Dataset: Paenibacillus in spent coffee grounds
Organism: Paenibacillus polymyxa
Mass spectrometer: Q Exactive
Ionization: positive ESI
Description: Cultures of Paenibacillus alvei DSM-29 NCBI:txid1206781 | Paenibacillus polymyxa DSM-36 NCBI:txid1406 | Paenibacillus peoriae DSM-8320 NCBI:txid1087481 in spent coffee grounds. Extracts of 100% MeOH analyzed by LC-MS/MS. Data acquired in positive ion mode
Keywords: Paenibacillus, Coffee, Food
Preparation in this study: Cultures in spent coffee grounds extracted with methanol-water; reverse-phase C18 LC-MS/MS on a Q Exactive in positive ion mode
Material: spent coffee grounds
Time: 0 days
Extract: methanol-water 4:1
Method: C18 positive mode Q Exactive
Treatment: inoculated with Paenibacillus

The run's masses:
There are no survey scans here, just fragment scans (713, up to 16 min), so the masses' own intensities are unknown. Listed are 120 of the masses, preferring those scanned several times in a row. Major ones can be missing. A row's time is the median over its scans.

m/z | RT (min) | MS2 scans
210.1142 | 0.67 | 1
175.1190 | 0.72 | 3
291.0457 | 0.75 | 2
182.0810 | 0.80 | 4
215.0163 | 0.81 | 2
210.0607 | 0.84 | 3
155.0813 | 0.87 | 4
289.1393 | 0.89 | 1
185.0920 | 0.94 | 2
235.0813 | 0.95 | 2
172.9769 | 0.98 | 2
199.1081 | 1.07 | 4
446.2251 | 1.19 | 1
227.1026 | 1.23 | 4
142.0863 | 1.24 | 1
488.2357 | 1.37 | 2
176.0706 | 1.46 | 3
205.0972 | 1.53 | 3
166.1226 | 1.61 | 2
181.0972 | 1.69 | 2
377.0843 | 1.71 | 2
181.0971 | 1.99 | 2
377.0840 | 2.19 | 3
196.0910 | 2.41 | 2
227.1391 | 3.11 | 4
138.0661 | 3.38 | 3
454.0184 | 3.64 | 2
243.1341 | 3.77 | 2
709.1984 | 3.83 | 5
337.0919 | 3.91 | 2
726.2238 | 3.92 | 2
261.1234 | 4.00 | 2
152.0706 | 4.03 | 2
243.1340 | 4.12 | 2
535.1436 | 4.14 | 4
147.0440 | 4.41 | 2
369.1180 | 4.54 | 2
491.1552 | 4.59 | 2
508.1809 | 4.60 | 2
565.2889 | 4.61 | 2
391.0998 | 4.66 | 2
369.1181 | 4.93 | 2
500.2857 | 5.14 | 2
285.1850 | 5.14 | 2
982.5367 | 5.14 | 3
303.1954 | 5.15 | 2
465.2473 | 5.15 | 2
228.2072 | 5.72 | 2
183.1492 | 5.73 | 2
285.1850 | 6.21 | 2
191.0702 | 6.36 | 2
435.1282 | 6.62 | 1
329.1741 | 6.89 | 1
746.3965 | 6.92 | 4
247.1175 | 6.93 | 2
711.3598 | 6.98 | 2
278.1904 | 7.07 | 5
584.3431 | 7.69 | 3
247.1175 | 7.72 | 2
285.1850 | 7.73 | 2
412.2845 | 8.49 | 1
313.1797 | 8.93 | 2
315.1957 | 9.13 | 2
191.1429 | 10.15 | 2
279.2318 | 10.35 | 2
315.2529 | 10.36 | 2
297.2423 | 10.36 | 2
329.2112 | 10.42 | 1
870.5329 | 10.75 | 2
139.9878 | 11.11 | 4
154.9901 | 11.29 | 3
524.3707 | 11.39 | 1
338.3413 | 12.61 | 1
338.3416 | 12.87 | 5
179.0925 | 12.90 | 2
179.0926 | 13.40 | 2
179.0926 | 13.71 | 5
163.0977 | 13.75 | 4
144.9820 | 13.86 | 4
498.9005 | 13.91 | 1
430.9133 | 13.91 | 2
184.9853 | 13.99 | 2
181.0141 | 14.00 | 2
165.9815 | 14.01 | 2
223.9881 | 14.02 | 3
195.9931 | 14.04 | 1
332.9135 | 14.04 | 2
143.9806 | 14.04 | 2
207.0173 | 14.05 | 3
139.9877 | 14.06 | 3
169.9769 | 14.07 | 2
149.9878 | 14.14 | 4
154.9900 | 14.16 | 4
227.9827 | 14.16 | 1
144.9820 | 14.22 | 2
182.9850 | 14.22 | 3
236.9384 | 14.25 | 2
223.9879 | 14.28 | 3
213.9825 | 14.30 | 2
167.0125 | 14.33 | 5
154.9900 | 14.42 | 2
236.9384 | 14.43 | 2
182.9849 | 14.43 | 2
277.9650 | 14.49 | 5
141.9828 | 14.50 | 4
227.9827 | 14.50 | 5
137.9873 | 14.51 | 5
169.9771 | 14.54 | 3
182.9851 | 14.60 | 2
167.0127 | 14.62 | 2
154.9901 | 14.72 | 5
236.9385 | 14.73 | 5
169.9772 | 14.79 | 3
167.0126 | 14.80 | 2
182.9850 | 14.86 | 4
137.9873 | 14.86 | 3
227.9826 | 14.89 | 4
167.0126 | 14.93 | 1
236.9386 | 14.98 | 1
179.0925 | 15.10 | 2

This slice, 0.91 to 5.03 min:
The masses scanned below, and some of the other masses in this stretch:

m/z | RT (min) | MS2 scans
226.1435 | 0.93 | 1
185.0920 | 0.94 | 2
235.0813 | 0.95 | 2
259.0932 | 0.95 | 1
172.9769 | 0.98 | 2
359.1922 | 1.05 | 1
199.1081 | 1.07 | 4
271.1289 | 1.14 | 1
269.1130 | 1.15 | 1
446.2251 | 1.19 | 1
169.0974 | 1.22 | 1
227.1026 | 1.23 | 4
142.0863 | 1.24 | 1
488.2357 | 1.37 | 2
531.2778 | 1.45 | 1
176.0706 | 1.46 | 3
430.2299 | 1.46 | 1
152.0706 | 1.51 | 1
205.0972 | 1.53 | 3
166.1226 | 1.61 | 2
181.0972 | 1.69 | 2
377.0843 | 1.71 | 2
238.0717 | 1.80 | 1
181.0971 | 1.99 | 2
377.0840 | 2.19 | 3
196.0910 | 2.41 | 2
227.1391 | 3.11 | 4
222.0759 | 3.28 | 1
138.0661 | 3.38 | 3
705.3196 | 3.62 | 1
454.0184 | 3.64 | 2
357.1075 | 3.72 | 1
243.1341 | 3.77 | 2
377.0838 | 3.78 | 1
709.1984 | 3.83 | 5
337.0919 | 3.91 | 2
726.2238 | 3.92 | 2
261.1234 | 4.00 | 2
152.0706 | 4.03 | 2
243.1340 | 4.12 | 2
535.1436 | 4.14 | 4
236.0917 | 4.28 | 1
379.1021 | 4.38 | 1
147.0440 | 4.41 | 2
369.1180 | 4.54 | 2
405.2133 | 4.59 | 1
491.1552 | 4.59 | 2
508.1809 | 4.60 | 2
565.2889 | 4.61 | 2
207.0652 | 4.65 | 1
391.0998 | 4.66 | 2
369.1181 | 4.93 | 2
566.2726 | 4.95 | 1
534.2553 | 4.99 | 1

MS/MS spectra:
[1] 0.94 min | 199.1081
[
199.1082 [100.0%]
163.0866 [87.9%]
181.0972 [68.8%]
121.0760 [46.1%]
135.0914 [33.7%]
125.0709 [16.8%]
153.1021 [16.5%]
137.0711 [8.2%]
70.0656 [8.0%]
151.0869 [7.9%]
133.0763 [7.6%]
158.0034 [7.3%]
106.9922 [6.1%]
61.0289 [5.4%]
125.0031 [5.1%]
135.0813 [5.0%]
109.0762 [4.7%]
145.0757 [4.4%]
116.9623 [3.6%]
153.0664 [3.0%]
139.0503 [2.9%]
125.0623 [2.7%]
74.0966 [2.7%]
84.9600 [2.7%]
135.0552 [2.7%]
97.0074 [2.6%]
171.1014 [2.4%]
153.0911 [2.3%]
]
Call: C9H15N2O3+; most likely C9H14N2O3 as [M+H]+. No structure assigned.
Possible structures for C9H14N2O3 [M+H]+ (probability):
  26% 2-Methyl-3-(2',3',4'-trihydroxybutyl)pyrazine, Cc1nccnc1CC(O)C(O)CO
  22% 4-(6-methylpyrazin-2-yl)butane-1,2,3-triol, Cc1cncc(CC(O)C(O)CO)n1
  52% none of these
Annotated peaks:
  199.1082 = C9H15N2O3+ (precursor)
  181.0972 = C9H13N2O2+ (H2O lost)
  163.0866 = C9H11N2O+ (2 H2O lost)
  153.1021 = C8H13N2O+ (CH2O2 lost)
  151.0869 = C8H11N2O+ (CH4O2 lost)
  145.0757 = C9H9N2+ (3 H2O lost)
  137.0711 = C7H9N2O+ (C2H6O2 lost)
  135.0914 = C8H11N2+ (CH2O2 + H2O lost)
  133.0763 = C8H9N2+
  125.0709 = C6H9N2O+ (C3H6O2 lost)
  121.0760 = C7H9N2+ (C2H6O3 lost)
  109.0762 = C6H9N2+ (C3H6O3 lost)
  70.0656 = C4H8N+
  61.0289 = C2H5O2+

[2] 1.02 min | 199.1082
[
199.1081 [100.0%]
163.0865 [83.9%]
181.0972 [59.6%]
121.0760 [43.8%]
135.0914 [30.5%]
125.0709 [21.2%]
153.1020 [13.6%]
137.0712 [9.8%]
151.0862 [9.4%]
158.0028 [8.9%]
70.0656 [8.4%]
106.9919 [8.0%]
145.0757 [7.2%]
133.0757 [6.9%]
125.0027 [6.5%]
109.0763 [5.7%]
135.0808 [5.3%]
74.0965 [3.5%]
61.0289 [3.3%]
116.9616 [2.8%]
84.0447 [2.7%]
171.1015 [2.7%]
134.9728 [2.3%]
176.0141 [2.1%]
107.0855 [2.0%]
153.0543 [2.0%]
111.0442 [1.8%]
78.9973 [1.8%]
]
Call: C9H15N2O3+; most likely C9H14N2O3 as [M+H]+. No structure assigned.
Possible structures for C9H14N2O3 [M+H]+ (probability):
  26% 2-Methyl-3-(2',3',4'-trihydroxybutyl)pyrazine, Cc1nccnc1CC(O)C(O)CO
  22% 4-(6-methylpyrazin-2-yl)butane-1,2,3-triol, Cc1cncc(CC(O)C(O)CO)n1
  52% none of these
Annotated peaks:
  199.1081 = C9H15N2O3+ (precursor)
  181.0972 = C9H13N2O2+ (H2O lost)
  163.0865 = C9H11N2O+ (2 H2O lost)
  153.1020 = C8H13N2O+ (CH2O2 lost)
  151.0862 = C8H11N2O+ (CH4O2 lost)
  145.0757 = C9H9N2+ (3 H2O lost)
  137.0712 = C7H9N2O+ (C2H6O2 lost)
  135.0914 = C8H11N2+ (CH2O2 + H2O lost)
  133.0757 = C8H9N2+
  125.0709 = C6H9N2O+ (C3H6O2 lost)
  121.0760 = C7H9N2+ (C2H6O3 lost)
  109.0763 = C6H9N2+ (C3H6O3 lost)
  74.0965 = C4H12N+
  70.0656 = C4H8N+

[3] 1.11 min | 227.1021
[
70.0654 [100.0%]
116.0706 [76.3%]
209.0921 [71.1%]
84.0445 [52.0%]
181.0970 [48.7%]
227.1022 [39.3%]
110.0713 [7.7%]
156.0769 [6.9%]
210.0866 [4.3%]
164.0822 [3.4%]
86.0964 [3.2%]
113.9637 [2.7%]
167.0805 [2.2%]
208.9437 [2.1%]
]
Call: [M+H]+, C10H14N2O4, O=C1CCC(C(=O)N2CCCC2C(=O)O)N1, PyroGlu-Pro [level 2].
Annotated peaks:
  227.1022 = C10H15N2O4+ (precursor)
  209.0921 = C10H13N2O3+ (H2O lost)
  181.0970 = C9H13N2O2+ (CH2O2 lost)
  116.0706 = C5H10NO2+
  86.0964 = C5H12N+
  84.0445 = C4H6NO+ (*C1CCC(=O)N1)
  70.0654 = C4H8N+ pyrrolinium (proline/pyrrolidine immonium)

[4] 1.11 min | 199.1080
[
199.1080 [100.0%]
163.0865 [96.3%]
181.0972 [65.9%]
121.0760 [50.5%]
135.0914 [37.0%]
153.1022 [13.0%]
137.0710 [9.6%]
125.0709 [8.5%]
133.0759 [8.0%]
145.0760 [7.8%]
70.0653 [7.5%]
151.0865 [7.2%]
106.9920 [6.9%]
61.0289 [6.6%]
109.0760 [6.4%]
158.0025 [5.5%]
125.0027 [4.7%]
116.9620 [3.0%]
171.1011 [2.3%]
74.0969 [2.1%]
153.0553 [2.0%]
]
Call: C9H15N2O3+; most likely C9H14N2O3 as [M+H]+. No structure assigned.
Possible structures for C9H14N2O3 [M+H]+ (probability):
  26% 2-Methyl-3-(2',3',4'-trihydroxybutyl)pyrazine, Cc1nccnc1CC(O)C(O)CO
  22% 4-(6-methylpyrazin-2-yl)butane-1,2,3-triol, Cc1cncc(CC(O)C(O)CO)n1
  52% none of these
Annotated peaks:
  199.1080 = C9H15N2O3+ (precursor)
  181.0972 = C9H13N2O2+ (H2O lost)
  163.0865 = C9H11N2O+ (2 H2O lost)
  153.1022 = C8H13N2O+ (CH2O2 lost)
  151.0865 = C8H11N2O+ (CH4O2 lost)
  145.0760 = C9H9N2+ (3 H2O lost)
  137.0710 = C7H9N2O+ (C2H6O2 lost)
  135.0914 = C8H11N2+ (CH2O2 + H2O lost)
  133.0759 = C8H9N2+
  125.0709 = C6H9N2O+ (C3H6O2 lost)
  121.0760 = C7H9N2+ (C2H6O3 lost)
  109.0760 = C6H9N2+ (C3H6O3 lost)
  70.0653 = C4H8N+
  61.0289 = C2H5O2+

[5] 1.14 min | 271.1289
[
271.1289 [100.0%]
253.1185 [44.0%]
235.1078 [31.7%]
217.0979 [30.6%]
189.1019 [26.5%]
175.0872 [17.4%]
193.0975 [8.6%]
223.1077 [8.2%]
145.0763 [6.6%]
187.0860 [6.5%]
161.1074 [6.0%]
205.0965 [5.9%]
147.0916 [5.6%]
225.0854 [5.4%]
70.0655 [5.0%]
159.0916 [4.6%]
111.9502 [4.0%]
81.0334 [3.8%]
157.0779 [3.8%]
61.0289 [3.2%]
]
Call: C12H19N2O5+; most likely C12H18N2O5 as [M+H]+. No structure assigned. Class: Diazines.
Possible structures for C12H18N2O5 [M+H]+ (probability):
  27% OCC(O)C=Cc1cnc(CC(O)C(O)CO)cn1
  73% none of these
Annotated peaks:
  271.1289 = C12H19N2O5+ (precursor)
  253.1185 = C12H17N2O4+ (H2O lost)
  235.1078 = C12H15N2O3+ (2 H2O lost)
  223.1077 = C11H15N2O3+ (CH4O2 lost)
  217.0979 = C12H13N2O2+ (3 H2O lost)
  205.0965 = C11H13N2O2+
  193.0975 = C10H13N2O2+ (C2H6O3 lost)
  189.1019 = C11H13N2O+
  187.0860 = C11H11N2O+
  175.0872 = C10H11N2O+
  161.1074 = C10H13N2+
  159.0916 = C10H11N2+
  147.0916 = C9H11N2+
  145.0763 = C9H9N2+
  81.0334 = C5H5O+
  70.0655 = C4H8N+
  61.0289 = C2H5O2+

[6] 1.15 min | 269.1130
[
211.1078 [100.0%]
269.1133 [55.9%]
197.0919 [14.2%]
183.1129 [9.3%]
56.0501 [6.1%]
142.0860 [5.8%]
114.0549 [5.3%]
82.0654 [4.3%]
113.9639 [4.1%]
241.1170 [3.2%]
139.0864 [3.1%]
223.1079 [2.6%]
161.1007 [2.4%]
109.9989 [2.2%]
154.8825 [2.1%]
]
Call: C12H17N2O5+; most likely C12H16N2O5 as [M+H]+. No structure assigned.
Annotated peaks:
  269.1133 = C12H17N2O5+ (precursor)
  211.1078 = C10H15N2O3+ (C2H2O2 lost)
  197.0919 = C9H13N2O3+ (C3H4O2 lost)
  183.1129 = C9H15N2O2+ (C3H2O3 lost)
  142.0860 = C7H12NO2+
  114.0549 = C5H8NO2+
  82.0654 = C5H8N+
  56.0501 = C3H6N+

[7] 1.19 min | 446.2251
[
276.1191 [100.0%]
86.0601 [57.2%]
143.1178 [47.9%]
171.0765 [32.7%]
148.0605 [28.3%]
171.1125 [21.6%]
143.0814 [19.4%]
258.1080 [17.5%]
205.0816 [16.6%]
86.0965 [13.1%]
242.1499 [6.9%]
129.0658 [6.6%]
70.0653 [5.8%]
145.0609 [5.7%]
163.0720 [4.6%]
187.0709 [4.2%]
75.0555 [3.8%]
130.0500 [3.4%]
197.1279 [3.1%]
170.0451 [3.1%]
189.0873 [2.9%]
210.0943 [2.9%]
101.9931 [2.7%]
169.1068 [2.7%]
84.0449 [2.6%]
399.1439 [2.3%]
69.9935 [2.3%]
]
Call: C18H32N5O8+; most likely C18H31N5O8 as [M+H]+. No structure assigned.
Possible structures for C18H31N5O8 [M+H]+ (probability):
  7% CC(C)CC(NC(=O)CN)C(=O)N1CC(O)CC1C(=O)NCC(=O)NC(CO)C(=O)O (in silico)
  4% CCC(C)C(NC(=O)CN)C(=O)N1CC(O)CC1C(=O)NCC(=O)NC(CO)C(=O)O (in silico)
  89% none of these
Annotated peaks:
  276.1191 = C10H18N3O6+
  258.1080 = C10H16N3O5+
  242.1499 = C11H20N3O3+
  205.0816 = C7H13N2O5+
  187.0709 = C7H11N2O4+
  171.1125 = C8H15N2O2+
  171.0765 = C7H11N2O3+
  163.0720 = C5H11N2O4+
  148.0605 = C5H10NO4+
  145.0609 = C5H9N2O3+
  143.1178 = C7H15N2O+
  143.0814 = C6H11N2O2+
  129.0658 = C5H9N2O2+
  86.0965 = C5H12N+
  86.0601 = C4H8NO+
  70.0653 = C4H8N+

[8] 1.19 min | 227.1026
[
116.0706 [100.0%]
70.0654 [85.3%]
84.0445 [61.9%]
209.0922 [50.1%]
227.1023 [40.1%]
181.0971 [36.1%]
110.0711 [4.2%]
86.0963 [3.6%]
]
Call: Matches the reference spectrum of PyroGlu-Pro. Formula C10H14N2O4, ion [M+H]+, structure O=C1CCC(C(=O)N2CCCC2C(=O)O)N1.
Annotated peaks:
  227.1023 = C10H15N2O4+ (precursor)
  209.0922 = C10H13N2O3+ (H2O lost)
  181.0971 = C9H13N2O2+ (CH2O2 lost)
  116.0706 = C5H10NO2+
  86.0963 = C5H12N+
  84.0445 = C4H6NO+ (*C1CCC(=O)N1)
  70.0654 = C4H8N+ pyrrolinium (proline/pyrrolidine immonium)

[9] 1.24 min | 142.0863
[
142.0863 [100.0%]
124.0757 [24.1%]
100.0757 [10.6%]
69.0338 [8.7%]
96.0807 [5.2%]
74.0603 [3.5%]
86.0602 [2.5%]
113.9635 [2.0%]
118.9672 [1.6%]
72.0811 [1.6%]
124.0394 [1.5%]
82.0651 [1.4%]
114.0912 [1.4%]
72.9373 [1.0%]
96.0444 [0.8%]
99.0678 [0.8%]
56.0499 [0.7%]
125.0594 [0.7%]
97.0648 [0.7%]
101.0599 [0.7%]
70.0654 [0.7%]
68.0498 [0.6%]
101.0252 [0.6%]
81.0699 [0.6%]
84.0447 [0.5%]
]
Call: Composition C7H12NO2+; not identified further.
Annotated peaks:
  142.0863 = C7H12NO2+ (precursor)
  124.0757 = C7H10NO+ (H2O lost)
  114.0912 = C6H12NO+ (CO lost)
  100.0757 = C5H10NO+ (C2H2O lost)
  96.0807 = C6H10N+ (CH2O2 lost)
  86.0602 = C4H8NO+ (C3H4O lost)
  82.0651 = C5H8N+ (C2H4O2 lost)
  74.0603 = C3H8NO+ (C4H4O lost)
  72.0811 = C4H10N+ (C3H2O2 lost)
  69.0338 = C4H5O+ (C3H7NO lost)

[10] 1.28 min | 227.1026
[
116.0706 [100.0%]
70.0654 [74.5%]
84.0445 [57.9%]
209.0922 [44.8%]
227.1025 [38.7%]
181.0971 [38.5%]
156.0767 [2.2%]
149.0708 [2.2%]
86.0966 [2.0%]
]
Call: [M+H]+, C10H14N2O4, O=C1CCC(C(=O)N2CCCC2C(=O)O)N1, PyroGlu-Pro [level 2].
Annotated peaks:
  227.1025 = C10H15N2O4+ (precursor)
  209.0922 = C10H13N2O3+ (H2O lost)
  181.0971 = C9H13N2O2+ (CH2O2 lost)
  116.0706 = C5H10NO2+
  86.0966 = C5H12N+
  84.0445 = C4H6NO+ (*C1CCC(=O)N1)
  70.0654 = C4H8N+ pyrrolinium (proline/pyrrolidine immonium)

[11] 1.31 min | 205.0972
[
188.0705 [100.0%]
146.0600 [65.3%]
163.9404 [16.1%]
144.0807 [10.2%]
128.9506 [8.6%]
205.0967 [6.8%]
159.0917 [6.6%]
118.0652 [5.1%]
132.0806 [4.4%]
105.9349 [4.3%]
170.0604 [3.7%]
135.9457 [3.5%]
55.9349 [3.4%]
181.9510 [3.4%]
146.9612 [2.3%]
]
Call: Tryptophan, C11H12N2O2, [M+H]+, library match (level 2). SMILES NC(Cc1c[nH]c2ccccc12)C(=O)O Could also be O=C(O)CNCc1c[nH]c2ccccc12.
Annotated peaks:
  205.0967 = C11H13N2O2+ (precursor)
  188.0705 = C11H10NO2+ (NH3 lost)
  170.0604 = C11H8NO+ (H2O + NH3 lost)
  159.0917 = C10H11N2+ (CH2O2 lost)
  146.0600 = C9H8NO+ (C2H5NO lost)
  144.0807 = C10H10N+ (CH3NO2 lost)
  132.0806 = C9H10N+ (C2H3NO2 lost)
  118.0652 = C8H8N+ (C3H5NO2 lost)

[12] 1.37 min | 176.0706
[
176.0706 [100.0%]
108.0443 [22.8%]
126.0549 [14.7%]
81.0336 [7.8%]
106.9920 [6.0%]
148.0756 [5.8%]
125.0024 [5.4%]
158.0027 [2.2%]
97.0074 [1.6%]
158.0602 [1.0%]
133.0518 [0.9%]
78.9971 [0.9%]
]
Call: Composition C10H10NO2+; not identified further.
Annotated peaks:
  176.0706 = C10H10NO2+ (precursor)
  158.0602 = C10H8NO+ (H2O lost)
  148.0756 = C9H10NO+ (CO lost)
  126.0549 = C6H8NO2+ (C4H2 lost)
  108.0443 = C6H6NO+ (C4H4O lost)
  81.0336 = C5H5O+ (C5H5NO lost)

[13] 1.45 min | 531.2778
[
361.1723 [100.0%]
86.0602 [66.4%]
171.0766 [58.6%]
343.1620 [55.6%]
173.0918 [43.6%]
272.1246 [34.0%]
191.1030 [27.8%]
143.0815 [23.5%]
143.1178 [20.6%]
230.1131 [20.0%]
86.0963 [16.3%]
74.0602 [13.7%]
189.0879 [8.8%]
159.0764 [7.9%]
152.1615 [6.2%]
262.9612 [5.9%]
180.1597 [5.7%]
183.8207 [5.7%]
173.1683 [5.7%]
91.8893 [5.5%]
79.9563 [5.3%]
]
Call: C22H39N6O9+; most likely C22H38N6O9 as [M+H]+. No structure assigned.
Annotated peaks:
  361.1723 = C14H25N4O7+
  343.1620 = C14H23N4O6+
  272.1246 = C11H18N3O5+
  230.1131 = C9H16N3O4+
  173.0918 = C7H13N2O3+
  171.0766 = C7H11N2O3+
  159.0764 = C6H11N2O3+
  143.1178 = C7H15N2O+
  143.0815 = C6H11N2O2+
  86.0963 = C5H12N+
  86.0602 = C4H8NO+
  74.0602 = C3H8NO+

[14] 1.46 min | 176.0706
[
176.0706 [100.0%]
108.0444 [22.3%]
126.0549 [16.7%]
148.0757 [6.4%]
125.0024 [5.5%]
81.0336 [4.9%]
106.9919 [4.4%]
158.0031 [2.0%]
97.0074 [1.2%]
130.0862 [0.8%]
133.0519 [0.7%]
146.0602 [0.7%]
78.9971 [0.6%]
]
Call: Composition C10H10NO2+; not identified further.
Annotated peaks:
  176.0706 = C10H10NO2+ (precursor)
  148.0757 = C9H10NO+ (CO lost)
  126.0549 = C6H8NO2+ (C4H2 lost)
  108.0444 = C6H6NO+ (C4H4O lost)
  81.0336 = C5H5O+ (C5H5NO lost)

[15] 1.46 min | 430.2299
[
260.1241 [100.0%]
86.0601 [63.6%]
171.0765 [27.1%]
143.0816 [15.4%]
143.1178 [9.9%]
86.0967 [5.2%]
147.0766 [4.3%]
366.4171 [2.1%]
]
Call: C18H32N5O7+; most likely C18H31N5O7 as [M+H]+. No structure assigned.
Possible structures for C18H31N5O7 [M+H]+ (probability):
  8% CC(C)CC(NC(=O)CN)C(=O)N1CC(O)CC1C(=O)NCC(=O)NC(C)C(=O)O (in silico)
  3% CCC(C)C(NC(=O)CN)C(=O)N1CC(O)CC1C(=O)NCC(=O)NC(C)C(=O)O (in silico)
  89% none of these
Annotated peaks:
  260.1241 = C10H18N3O5+
  171.0765 = C7H11N2O3+
  147.0766 = C5H11N2O3+
  143.1178 = C7H15N2O+
  143.0816 = C6H11N2O2+
  86.0967 = C5H12N+
  86.0601 = C4H8NO+

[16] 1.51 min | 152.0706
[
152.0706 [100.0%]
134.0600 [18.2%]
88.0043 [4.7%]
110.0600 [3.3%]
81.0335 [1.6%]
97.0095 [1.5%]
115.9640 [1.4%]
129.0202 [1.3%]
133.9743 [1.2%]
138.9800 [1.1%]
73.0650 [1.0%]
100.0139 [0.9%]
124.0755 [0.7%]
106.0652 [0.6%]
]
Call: C8H10NO2+; most likely C8H9NO2 as [M+H]+. No structure assigned.
Annotated peaks:
  152.0706 = C8H10NO2+ (precursor)
  134.0600 = C8H8NO+ (H2O lost)
  124.0755 = C7H10NO+ (CO lost)
  110.0600 = C6H8NO+ (C2H2O lost)
  81.0335 = C5H5O+ (C3H5NO lost)

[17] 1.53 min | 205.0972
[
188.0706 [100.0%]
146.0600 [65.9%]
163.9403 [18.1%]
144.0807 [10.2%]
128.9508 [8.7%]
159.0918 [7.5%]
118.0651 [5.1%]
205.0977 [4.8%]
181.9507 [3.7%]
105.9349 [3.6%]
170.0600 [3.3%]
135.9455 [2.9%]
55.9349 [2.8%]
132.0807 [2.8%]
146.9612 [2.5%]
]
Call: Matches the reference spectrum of Tryptophan. Formula C11H12N2O2, ion [M+H]+, structure NC(Cc1c[nH]c2ccccc12)C(=O)O. Could also be O=C(O)CNCc1c[nH]c2ccccc12.
Annotated peaks:
  205.0977 = C11H13N2O2+ (precursor)
  188.0706 = C11H10NO2+ (NH3 lost)
  170.0600 = C11H8NO+ (H2O + NH3 lost)
  159.0918 = C10H11N2+ (CH2O2 lost)
  146.0600 = C9H8NO+ (C2H5NO lost)
  144.0807 = C10H10N+ (CH3NO2 lost)
  132.0807 = C9H10N+ (C2H3NO2 lost)
  118.0651 = C8H8N+ (C3H5NO2 lost)

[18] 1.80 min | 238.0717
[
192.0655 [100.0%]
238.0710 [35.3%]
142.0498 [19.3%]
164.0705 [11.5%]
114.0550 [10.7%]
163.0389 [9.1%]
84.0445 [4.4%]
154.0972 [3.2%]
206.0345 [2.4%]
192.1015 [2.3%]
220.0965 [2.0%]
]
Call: C11H12NO5+; most likely C11H11NO5 as [M+H]+. No structure assigned.
Possible structures (probability):
  22% O=C(CN1C(=O)CCC1C(=O)O)c1ccco1 as [M+H]+
  11% 2-[[2-(furan-2-yl)-2-oxoethyl]amino]pentanedioic acid, O=C(O)CCC(NCC(=O)c1ccco1)C(=O)O as [M+H-H2O]+
  67% none of these
Annotated peaks:
  238.0710 = C11H12NO5+ (precursor)
  192.0655 = C10H10NO3+ (CH2O2 lost)
  164.0705 = C9H10NO2+ (C2H2O3 lost)
  163.0389 = C9H7O3+ (C2H5NO2 lost)
  142.0498 = C6H8NO3+ (C5H4O2 lost)
  114.0550 = C5H8NO2+
  84.0445 = C4H6NO+

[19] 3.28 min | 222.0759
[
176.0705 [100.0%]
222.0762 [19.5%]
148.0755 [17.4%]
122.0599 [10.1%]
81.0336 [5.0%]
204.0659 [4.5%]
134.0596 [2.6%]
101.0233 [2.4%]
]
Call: C11H12NO4+; most likely C11H11NO4 as [M+H]+. No structure assigned.
Annotated peaks:
  222.0762 = C11H12NO4+ (precursor)
  204.0659 = C11H10NO3+ (H2O lost)
  176.0705 = C10H10NO2+ (CH2O2 lost)
  148.0755 = C9H10NO+ (C2H2O3 lost)
  122.0599 = C7H8NO+
  81.0336 = C5H5O+

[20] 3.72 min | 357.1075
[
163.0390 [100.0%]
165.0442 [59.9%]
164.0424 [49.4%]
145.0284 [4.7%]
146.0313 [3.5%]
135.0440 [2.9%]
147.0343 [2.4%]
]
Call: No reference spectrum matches. Ranked ion formulas (unconfirmed): C18H17N2O6+ 0.72. The first would be C18H16N2O6 as [M+H]+. Under C18H17N2O6+: assigned product ions: 163.0390 C9H7O3+, 145.0284 C9H5O2+.

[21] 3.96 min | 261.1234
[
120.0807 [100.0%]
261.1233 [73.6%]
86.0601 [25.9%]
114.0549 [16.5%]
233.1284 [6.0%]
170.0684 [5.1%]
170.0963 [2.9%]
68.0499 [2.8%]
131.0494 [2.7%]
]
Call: Composition C14H17N2O3+; not identified further.
Annotated peaks:
  261.1233 = C14H17N2O3+ (precursor)
  233.1284 = C13H17N2O2+ (CO lost)
  120.0807 = C8H10N+
  114.0549 = C5H8NO2+
  86.0601 = C4H8NO+

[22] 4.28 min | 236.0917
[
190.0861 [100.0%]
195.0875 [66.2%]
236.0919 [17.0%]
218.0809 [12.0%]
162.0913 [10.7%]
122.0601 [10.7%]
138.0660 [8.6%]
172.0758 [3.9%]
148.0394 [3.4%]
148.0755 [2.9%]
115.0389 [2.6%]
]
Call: Composition C12H14NO4+; not identified further.
Possible structures for C12H13NO4 [M+H]+ (probability):
  14% 2-methyl-2-(3-oxo-4H-1,4-benzoxazin-2-yl)propanoic acid, CC(C)(C(=O)O)C1Oc2ccccc2NC1=O
  86% none of these
Annotated peaks:
  236.0919 = C12H14NO4+ (precursor)
  218.0809 = C12H12NO3+ (H2O lost)
  190.0861 = C11H12NO2+ (CH2O2 lost)
  162.0913 = C10H12NO+ (C2H2O3 lost)
  122.0601 = C7H8NO+

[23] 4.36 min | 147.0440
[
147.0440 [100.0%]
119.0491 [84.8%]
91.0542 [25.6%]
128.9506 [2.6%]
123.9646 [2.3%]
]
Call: Composition C9H7O2+; not identified further.
Annotated peaks:
  147.0440 = C9H7O2+ (precursor)
  119.0491 = C8H7O+ (CO lost)
  91.0542 = C7H7+ (C2O2 lost)

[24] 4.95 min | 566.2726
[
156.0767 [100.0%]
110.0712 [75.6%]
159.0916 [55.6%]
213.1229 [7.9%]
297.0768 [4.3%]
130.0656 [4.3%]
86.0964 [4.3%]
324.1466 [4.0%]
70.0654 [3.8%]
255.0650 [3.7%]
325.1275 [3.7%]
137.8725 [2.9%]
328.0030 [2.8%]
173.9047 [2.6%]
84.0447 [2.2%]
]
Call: C28H36N7O6+; most likely C28H35N7O6 as [M+H]+. No structure assigned.
Possible structures (probability):
  14% CCC(C)C(NC(=O)C1CCC(=O)N1)C(=O)NC(Cc1c[nH]c2ccccc12)C(=O)NC(Cc1cnc[nH]1)C(=O)O as [M+H]+ (in silico)
  4% CC(C)CC(NC(=O)C1CCC(=O)N1)C(=O)NC(Cc1c[nH]c2ccccc12)C(=O)NC(Cc1cnc[nH]1)C(=O)O as [M+H]+ (in silico)
  3% CCC(C)C(NC(=O)C(N)CCC(=O)O)C(=O)NC(Cc1c[nH]c2ccccc12)C(=O)NC(Cc1cnc[nH]1)C(=O)O as [M+H-H2O]+ (in silico)
  79% none of these
Annotated peaks:
  213.1229 = C10H17N2O3+
  159.0916 = C10H11N2+
  156.0767 = C6H10N3O2+
  130.0656 = C9H8N+
  110.0712 = C5H8N3+
  86.0964 = C5H12N+

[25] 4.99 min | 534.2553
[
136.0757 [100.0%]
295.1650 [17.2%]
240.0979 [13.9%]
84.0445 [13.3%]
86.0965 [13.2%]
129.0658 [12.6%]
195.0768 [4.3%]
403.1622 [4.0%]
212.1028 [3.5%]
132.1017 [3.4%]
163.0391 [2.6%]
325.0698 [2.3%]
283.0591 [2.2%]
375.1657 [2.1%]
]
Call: C25H36N5O8+; most likely C25H35N5O8 as [M+H]+. No structure assigned.
Possible structures for C25H35N5O8 [M+H]+ (probability):
  10% CC(C)CC(NC(=O)C(Cc1ccc(O)cc1)NC(=O)C(CCC(N)=O)NC(=O)C1CCC(=O)N1)C(=O)O (in silico)
  3% CCC(C)C(NC(=O)C(Cc1ccc(O)cc1)NC(=O)C(CCC(N)=O)NC(=O)C1CCC(=O)N1)C(=O)O (in silico)
  87% none of these
Annotated peaks:
  403.1622 = C19H23N4O6+
  295.1650 = C15H23N2O4+
  240.0979 = C10H14N3O4+
  195.0768 = C9H11N2O3+
  136.0757 = C8H10NO+
  129.0658 = C5H9N2O2+
  86.0965 = C5H12N+
  84.0445 = C4H6NO+

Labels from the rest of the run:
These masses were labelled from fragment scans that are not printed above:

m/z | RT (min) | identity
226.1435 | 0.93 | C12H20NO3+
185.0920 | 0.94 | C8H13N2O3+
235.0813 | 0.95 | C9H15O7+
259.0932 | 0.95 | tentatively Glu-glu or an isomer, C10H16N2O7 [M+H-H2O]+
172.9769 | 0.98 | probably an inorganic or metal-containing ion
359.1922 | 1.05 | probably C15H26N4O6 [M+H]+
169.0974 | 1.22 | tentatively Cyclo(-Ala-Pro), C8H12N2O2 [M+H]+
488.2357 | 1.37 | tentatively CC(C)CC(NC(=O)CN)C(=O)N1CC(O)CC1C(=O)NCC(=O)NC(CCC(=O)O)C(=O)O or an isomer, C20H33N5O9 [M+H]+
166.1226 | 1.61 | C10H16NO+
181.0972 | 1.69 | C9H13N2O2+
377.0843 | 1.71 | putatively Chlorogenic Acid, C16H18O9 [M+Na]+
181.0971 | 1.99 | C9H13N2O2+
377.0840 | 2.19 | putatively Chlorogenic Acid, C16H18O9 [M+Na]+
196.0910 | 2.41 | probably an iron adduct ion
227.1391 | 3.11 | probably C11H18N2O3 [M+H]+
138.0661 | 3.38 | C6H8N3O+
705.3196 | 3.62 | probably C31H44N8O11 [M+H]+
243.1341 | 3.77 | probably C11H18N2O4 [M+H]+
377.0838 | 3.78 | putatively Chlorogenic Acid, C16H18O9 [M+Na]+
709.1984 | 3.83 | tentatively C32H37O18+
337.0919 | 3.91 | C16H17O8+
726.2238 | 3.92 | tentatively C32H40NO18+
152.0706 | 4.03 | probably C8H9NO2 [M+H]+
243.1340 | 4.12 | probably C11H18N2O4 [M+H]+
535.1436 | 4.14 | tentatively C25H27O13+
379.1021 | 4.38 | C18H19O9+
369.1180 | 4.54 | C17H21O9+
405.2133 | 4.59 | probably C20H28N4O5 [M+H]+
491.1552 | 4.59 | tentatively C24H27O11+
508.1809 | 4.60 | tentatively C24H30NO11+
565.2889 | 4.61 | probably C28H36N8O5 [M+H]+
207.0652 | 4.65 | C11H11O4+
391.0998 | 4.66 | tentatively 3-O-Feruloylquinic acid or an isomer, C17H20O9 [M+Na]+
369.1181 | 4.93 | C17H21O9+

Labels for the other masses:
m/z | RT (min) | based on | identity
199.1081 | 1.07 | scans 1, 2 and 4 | probably C9H14N2O3 [M+H]+
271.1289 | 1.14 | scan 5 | probably C12H18N2O5 [M+H]+
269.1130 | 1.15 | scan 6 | probably C12H16N2O5 [M+H]+
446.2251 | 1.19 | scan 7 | probably C18H31N5O8 [M+H]+
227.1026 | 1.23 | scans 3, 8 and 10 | putatively PyroGlu-Pro, C10H14N2O4 [M+H]+
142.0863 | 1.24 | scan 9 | C7H12NO2+
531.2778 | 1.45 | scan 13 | probably C22H38N6O9 [M+H]+
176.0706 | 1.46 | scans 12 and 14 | C10H10NO2+
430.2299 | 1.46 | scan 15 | probably C18H31N5O7 [M+H]+
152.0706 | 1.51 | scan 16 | probably C8H9NO2 [M+H]+
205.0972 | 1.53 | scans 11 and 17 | putatively Tryptophan or an isomer, C11H12N2O2 [M+H]+
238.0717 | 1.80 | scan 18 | probably C11H11NO5 [M+H]+
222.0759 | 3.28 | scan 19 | probably C11H11NO4 [M+H]+
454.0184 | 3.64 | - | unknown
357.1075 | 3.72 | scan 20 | unknown
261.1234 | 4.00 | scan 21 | C14H17N2O3+
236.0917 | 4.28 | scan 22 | C12H14NO4+
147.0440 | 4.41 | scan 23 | C9H7O2+
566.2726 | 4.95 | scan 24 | probably C28H35N7O6 [M+H]+
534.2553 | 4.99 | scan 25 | probably C25H35N5O8 [M+H]+